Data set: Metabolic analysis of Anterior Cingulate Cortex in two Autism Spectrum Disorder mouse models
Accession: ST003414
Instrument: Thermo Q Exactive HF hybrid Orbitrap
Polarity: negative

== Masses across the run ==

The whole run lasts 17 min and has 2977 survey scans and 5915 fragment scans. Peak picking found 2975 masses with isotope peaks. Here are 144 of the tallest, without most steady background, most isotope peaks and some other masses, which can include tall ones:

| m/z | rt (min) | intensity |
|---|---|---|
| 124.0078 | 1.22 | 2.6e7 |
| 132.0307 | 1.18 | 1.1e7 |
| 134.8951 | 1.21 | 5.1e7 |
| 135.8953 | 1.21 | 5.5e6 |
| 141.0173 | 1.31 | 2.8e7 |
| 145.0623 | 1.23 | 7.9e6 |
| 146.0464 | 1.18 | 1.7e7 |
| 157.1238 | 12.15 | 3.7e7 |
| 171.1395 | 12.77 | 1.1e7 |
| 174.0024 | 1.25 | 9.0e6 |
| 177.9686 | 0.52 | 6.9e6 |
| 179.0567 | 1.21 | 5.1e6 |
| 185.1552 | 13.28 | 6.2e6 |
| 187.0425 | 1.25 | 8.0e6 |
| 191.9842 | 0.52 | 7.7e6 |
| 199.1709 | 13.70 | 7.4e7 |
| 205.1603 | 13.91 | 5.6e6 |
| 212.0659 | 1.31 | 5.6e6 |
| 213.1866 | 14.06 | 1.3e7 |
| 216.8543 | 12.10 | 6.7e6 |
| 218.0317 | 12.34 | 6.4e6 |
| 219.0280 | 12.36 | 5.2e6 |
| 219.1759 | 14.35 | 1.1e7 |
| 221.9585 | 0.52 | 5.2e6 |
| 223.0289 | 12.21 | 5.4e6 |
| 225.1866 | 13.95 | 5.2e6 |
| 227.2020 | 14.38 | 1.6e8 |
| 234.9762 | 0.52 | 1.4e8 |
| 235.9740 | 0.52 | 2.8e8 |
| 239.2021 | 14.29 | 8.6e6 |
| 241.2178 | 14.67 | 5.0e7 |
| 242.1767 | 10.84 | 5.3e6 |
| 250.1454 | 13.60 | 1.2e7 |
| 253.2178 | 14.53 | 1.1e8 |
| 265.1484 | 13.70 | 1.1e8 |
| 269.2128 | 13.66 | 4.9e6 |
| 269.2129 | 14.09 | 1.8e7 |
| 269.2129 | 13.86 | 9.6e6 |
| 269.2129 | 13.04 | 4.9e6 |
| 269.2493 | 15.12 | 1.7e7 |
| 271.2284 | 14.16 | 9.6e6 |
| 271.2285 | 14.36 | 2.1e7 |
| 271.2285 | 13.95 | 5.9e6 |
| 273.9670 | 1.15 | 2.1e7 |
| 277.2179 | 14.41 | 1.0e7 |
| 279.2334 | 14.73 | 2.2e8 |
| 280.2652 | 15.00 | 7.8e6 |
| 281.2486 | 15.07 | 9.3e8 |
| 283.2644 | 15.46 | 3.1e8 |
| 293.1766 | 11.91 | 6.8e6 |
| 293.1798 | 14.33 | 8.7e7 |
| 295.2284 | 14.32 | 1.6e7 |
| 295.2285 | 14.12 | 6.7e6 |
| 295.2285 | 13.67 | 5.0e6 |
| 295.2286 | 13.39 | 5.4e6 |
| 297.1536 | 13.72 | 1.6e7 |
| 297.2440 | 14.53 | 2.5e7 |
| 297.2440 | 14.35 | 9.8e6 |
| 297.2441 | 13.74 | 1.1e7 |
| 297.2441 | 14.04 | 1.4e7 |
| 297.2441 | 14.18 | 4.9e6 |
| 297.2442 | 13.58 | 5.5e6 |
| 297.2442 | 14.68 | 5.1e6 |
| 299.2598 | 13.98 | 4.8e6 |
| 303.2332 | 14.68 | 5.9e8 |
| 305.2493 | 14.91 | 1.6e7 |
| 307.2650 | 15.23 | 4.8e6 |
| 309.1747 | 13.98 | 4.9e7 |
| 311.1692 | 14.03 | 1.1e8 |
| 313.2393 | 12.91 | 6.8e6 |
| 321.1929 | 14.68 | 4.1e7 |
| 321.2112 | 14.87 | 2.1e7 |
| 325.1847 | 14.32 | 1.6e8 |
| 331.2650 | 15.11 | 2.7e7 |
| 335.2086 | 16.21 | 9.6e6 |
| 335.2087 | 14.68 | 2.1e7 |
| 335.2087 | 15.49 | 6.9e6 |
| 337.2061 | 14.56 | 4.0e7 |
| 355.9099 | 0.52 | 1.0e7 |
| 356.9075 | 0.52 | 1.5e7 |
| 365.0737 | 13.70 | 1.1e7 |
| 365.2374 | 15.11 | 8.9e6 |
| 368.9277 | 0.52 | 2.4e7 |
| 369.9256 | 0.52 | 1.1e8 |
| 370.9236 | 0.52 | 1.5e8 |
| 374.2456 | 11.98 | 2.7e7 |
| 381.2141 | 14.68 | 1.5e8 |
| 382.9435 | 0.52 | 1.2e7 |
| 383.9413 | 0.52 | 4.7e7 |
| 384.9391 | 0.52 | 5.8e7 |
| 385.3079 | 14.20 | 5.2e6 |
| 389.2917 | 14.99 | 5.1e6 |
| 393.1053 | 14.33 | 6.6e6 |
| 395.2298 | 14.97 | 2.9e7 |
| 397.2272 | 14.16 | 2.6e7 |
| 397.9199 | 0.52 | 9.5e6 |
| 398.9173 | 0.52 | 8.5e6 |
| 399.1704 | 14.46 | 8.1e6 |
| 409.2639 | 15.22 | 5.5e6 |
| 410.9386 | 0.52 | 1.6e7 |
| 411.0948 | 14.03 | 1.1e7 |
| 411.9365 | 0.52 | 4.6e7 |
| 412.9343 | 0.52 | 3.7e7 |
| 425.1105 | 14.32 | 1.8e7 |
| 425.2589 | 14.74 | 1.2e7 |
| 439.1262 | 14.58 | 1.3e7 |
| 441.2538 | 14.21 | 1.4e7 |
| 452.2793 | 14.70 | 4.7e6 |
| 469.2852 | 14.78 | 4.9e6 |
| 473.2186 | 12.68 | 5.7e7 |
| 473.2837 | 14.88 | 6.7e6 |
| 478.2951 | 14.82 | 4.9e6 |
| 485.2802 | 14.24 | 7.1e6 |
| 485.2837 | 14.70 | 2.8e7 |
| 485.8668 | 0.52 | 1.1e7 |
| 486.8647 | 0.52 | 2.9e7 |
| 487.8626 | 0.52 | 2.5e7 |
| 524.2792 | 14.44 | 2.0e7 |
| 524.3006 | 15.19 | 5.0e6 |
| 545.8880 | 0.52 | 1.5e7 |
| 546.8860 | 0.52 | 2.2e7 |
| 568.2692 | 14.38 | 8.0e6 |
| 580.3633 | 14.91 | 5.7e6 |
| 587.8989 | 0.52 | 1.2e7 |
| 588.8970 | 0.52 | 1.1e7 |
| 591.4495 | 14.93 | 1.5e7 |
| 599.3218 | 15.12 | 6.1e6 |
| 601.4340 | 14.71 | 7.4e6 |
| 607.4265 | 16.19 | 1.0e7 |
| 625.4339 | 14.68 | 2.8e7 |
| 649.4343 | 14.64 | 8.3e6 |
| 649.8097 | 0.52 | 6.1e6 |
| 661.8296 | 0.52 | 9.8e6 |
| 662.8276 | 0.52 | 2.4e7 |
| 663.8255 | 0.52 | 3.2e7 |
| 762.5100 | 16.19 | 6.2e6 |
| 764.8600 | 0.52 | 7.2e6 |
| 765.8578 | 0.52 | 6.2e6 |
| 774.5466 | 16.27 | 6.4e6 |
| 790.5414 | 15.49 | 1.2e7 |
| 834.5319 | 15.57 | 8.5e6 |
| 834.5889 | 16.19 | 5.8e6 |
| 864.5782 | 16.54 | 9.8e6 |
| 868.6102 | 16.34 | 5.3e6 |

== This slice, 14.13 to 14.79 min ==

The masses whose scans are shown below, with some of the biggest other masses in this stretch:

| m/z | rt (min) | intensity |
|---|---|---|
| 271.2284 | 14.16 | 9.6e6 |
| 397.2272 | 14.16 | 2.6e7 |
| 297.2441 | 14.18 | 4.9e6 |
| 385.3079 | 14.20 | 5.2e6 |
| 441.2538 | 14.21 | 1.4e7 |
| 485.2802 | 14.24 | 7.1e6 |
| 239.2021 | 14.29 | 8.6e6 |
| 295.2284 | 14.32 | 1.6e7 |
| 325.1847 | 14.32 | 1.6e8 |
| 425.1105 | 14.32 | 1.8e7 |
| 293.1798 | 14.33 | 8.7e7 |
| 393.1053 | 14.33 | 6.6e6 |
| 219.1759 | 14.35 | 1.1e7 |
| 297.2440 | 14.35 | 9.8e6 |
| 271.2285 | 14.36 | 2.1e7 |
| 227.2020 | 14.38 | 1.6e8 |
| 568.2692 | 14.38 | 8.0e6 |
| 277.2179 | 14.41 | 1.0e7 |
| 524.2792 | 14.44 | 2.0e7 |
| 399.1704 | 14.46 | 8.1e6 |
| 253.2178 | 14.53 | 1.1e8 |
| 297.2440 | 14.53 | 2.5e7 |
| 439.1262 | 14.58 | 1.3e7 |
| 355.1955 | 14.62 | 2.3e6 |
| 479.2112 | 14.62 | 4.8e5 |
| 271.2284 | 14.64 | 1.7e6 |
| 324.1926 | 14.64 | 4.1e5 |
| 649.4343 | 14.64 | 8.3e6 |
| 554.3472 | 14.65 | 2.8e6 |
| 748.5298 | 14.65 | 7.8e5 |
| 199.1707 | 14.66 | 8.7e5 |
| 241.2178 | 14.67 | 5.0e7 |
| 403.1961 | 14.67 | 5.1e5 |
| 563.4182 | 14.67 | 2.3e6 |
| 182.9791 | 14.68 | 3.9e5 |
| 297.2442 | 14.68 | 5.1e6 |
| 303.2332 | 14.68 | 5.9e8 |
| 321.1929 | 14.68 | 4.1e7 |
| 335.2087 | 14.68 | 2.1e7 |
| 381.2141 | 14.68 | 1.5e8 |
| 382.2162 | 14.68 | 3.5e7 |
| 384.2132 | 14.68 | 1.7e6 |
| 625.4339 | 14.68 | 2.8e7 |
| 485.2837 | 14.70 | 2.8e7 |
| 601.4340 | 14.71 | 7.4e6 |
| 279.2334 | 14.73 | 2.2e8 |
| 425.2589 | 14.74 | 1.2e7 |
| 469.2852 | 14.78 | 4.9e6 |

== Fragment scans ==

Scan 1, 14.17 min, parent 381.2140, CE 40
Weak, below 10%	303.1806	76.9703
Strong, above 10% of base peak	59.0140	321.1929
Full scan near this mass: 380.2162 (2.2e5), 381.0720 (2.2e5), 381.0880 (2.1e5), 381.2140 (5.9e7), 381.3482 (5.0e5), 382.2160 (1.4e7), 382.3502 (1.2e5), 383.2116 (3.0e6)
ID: Tentative formulas, best first: C17H33O9- 0.89. Under C17H33O9-: assigned ions: 321.1929 C15H29O7-, 59.0140 C2H3O2-. Losses from the precursor: C2H4O2 to 321.1929.

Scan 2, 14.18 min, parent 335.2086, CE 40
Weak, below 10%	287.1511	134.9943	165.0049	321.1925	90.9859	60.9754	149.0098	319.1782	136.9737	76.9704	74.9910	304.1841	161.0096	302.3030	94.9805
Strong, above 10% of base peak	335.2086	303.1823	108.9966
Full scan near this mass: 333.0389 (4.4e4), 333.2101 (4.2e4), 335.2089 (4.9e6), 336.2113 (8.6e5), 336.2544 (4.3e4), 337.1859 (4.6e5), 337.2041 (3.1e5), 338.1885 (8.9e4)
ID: Tentative formulas, best first: C16H31O7- 0.90. If right, neutral C16H32O7, [M-H]-. Under C16H31O7-: assigned ions: 321.1925 C15H29O7-, 303.1823 C15H27O6-, 287.1511 C14H23O6-, 165.0049 C4H5O7-, 149.0098 C4H5O6-, 134.9943 C3H3O6-. Losses from the precursor: CH4O to 303.1823.

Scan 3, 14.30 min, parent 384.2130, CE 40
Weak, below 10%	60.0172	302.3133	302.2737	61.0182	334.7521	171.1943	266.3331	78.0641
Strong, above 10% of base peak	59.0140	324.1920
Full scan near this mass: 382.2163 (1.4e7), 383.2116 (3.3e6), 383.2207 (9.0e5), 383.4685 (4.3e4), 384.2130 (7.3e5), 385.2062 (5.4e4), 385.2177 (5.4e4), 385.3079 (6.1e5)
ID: Losses from the precursor: C2H4O2 to 324.1920.

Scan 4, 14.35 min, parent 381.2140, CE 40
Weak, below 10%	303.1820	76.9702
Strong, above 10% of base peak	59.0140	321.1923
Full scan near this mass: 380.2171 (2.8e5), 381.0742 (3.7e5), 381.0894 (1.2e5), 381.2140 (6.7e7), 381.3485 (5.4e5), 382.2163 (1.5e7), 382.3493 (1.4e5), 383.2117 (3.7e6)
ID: Best ion formula, uncertain: C17H33O9-. A better scan would help confirm this.
Peaks: 321.1923 = C15H29O7- (C2H4O2 lost); 59.0140 = C2H3O2-

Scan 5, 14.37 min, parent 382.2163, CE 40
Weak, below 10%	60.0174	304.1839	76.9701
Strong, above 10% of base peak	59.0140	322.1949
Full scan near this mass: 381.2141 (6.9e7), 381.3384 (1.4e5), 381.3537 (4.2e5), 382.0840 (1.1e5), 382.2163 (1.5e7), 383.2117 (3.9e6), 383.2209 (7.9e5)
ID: Precursor ion composition C20H33NO4P-; no structure assigned.

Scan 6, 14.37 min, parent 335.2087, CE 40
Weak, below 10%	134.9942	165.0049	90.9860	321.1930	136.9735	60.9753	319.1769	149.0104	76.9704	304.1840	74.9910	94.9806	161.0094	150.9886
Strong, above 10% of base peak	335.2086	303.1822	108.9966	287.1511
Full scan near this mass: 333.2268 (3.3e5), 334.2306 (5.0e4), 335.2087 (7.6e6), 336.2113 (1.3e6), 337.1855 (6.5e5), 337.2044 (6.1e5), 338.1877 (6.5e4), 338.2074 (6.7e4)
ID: Best ion formula, uncertain: C16H31O7-. This ion alone may not settle the call.
Peaks: 335.2086 = precursor; 321.1930 = C15H29O7- (CH2 lost); 319.1769 = C15H27O7- (CH4 lost); 303.1822 = C15H27O6- (CH4O lost); 287.1511 = C14H23O6-; 165.0049 = C4H5O7-; 149.0104 = C4H5O6-; 134.9942 = C3H3O6-

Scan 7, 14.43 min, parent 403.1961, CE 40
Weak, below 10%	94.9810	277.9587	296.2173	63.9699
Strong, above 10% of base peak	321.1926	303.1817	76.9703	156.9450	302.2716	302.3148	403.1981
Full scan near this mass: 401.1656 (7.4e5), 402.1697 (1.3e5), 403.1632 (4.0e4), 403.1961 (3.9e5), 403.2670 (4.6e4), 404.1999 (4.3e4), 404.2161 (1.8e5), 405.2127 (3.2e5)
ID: Elutes with scan 6, and the two masses fit one molecule, C16H32O7, as [M-H]- there and [M-H+HCOONa]- here. So this ion is probably C17H32NaO9-.
Peaks: 403.1981 = precursor; 321.1926 = C15H29O7- (C2H3NaO2 lost); 303.1817 = C15H27O6-

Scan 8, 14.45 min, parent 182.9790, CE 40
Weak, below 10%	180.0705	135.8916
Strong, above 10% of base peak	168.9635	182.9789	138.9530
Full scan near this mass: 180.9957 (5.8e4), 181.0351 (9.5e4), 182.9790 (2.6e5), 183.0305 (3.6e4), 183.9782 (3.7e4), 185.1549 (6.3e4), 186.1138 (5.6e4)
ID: Likely inorganic or metal-containing ion.

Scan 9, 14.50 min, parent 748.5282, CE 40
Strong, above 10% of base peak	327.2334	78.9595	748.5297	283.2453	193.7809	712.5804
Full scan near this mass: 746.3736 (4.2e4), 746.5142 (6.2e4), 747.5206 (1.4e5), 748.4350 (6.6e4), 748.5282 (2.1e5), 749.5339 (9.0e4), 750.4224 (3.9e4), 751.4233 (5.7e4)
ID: C43H75NO7P-; most likely C43H76NO7P as [M-H]-. No structure assigned. Likely class: Glycerophospholipids. A better scan would help confirm this.
Peaks: 748.5297 = precursor; 327.2334 = C22H31O2-; 78.9595 = O3P-

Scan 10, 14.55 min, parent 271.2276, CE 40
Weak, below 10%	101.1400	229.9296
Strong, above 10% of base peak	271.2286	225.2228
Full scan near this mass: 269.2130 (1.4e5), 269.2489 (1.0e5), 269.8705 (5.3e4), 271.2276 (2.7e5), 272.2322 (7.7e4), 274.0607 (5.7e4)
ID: Best ion formula, uncertain: C16H31O3-. A better scan would help confirm this.
Peaks: 271.2286 = precursor; 225.2228 = C15H29O- (CH2O2 lost)

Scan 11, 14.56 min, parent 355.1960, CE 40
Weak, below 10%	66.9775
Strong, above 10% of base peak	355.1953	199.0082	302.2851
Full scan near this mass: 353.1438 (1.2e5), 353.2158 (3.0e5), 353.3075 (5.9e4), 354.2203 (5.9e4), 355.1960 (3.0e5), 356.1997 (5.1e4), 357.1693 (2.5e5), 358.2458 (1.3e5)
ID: C19H31O4S-; most likely C19H32O4S as [M-H]-. No structure assigned. A better scan would help confirm this.
Peaks: 355.1953 = precursor; 199.0082 = C8H7O4S-

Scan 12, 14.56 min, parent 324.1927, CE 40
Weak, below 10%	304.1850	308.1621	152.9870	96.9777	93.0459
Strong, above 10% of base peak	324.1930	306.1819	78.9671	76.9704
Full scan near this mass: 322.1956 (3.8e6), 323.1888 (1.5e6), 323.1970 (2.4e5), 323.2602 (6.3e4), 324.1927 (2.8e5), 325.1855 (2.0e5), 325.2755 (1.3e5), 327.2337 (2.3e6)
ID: Losses from the precursor: H2O to 306.1819.

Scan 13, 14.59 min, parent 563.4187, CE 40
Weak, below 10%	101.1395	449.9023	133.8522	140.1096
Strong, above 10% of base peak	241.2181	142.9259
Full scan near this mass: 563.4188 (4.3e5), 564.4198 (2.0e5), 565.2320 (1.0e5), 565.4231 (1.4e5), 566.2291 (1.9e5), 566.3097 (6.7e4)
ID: Tentative formulas, best first: C30H59O9- 0.14.

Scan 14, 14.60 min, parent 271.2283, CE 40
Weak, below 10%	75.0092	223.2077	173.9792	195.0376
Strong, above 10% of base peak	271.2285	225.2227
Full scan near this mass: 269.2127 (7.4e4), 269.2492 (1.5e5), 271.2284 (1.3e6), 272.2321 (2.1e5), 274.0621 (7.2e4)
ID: Composition C16H31O3-; not identified further. Likely class: Fatty Acyls.
Peaks: 271.2285 = precursor; 225.2227 = C15H29O- (CH2O2 lost); 223.2077 = C15H27O- (CH4O2 lost); 75.0092 = C2H3O3-

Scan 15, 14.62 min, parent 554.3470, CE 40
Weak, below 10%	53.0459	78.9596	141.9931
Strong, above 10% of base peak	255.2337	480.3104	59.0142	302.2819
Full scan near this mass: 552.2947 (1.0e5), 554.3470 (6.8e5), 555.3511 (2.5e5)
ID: Likely the lipid LPC 16:0 (C24H50NO7P, [M+CH3COO]-).
Peaks: 480.3104 = C23H47NO7P- (C3H6O2 lost); 255.2337 = C16H31O2-; 78.9596 = O3P-; 59.0142 = C2H3O2-

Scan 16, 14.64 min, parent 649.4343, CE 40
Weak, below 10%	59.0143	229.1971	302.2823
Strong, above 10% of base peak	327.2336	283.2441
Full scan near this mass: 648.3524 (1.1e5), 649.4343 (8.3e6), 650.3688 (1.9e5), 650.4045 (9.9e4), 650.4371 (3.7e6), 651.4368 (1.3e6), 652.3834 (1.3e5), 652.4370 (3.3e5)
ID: Formula C37H62O9 ([M-H]-), rings plus double bonds: 7. No structure assigned.
Peaks: 327.2336 = C22H31O2-; 283.2441 = C21H31-; 229.1971 = C17H25-; 59.0143 = C2H3O2-

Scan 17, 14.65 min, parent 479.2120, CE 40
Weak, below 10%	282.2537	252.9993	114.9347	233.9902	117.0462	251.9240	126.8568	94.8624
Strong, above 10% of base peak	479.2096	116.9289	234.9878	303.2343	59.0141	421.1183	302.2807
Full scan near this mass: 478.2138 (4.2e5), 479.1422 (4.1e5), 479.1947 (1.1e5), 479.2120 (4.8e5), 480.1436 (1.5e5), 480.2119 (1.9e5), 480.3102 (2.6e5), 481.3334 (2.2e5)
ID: Unassigned. The spectrum may be mixed.

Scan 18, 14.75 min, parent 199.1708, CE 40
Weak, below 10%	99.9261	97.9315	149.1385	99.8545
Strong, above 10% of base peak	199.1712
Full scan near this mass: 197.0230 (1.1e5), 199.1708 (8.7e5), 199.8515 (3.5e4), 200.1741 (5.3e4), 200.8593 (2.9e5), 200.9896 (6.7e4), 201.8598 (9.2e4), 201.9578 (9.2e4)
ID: Best ion formula, uncertain: C12H23O2-. A better scan would help confirm this.

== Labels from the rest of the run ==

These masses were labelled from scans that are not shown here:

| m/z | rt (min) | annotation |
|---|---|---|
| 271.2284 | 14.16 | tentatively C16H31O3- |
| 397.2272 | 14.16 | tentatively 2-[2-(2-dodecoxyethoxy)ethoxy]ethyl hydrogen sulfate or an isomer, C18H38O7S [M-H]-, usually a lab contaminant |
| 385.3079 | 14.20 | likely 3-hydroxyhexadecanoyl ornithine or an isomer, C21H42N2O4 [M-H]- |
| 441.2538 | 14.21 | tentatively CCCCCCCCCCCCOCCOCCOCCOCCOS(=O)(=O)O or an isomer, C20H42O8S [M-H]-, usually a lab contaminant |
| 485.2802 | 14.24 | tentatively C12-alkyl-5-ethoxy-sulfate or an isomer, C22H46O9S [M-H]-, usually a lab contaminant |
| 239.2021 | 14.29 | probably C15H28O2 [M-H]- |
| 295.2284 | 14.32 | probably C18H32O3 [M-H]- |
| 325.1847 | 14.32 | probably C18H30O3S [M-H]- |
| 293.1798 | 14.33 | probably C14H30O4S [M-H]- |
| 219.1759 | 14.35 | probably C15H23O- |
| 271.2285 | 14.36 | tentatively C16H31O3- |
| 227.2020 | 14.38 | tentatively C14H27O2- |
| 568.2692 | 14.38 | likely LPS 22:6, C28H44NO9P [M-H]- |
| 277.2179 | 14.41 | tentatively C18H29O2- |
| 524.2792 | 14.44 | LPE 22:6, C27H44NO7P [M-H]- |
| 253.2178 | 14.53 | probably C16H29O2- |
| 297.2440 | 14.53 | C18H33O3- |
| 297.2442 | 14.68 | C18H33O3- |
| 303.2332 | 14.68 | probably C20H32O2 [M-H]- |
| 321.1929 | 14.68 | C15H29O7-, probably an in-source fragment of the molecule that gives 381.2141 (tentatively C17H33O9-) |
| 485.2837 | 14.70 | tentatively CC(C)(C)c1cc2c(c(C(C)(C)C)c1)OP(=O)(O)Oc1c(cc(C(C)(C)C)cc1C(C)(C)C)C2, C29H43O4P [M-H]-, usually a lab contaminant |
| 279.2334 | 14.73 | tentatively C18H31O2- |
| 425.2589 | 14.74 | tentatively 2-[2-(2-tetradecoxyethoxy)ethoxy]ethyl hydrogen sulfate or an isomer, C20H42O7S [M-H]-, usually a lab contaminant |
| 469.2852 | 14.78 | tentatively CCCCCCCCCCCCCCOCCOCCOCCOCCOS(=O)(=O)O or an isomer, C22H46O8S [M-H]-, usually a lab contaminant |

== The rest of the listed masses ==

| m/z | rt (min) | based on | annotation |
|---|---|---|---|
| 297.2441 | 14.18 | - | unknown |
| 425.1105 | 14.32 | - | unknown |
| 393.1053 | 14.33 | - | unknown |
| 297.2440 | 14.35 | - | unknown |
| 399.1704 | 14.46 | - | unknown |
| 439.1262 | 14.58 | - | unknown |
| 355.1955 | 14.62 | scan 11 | probably C19H32O4S [M-H]- |
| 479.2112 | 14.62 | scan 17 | unknown |
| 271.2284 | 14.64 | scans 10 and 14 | tentatively C16H31O3- |
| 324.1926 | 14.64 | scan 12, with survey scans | probably an isotope peak of 321.1929 |
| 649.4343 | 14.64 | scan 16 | probably C37H62O9 [M-H]- |
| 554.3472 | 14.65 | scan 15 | likely LPC 16:0, C24H50NO7P [M+CH3COO]- |
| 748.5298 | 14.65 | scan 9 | probably C43H76NO7P [M-H]- |
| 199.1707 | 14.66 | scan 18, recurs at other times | tentatively C12H23O2- (perhaps background, or a peak's tail) |
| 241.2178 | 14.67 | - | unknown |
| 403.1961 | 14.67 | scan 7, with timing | probably [M-H+HCOONa]- of the molecule that gives 335.2087 (tentatively C16H32O7) |
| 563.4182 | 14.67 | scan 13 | unknown |
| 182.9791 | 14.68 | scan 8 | probably an inorganic or metal-containing ion |
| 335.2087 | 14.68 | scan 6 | tentatively C16H31O7-, which with 381.2141 and 403.1961 fits [M-H]- of C16H32O7 |
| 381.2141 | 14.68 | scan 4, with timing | probably [M+HCOO]- of the molecule that gives 335.2087 (tentatively C16H32O7) |
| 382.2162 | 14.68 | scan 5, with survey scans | probably an isotope peak of 381.2141, and not the ion that its scan alone suggests |
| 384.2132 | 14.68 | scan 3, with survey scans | probably an isotope peak of 381.2141 |
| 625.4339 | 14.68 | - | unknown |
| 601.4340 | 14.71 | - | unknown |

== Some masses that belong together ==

- At 14.68 min, 3 masses probably come from one molecule, C16H32O7: 335.2087 [M-H]-, 381.2141 [M+HCOO]- and 403.1961 [M-H+HCOONa]-.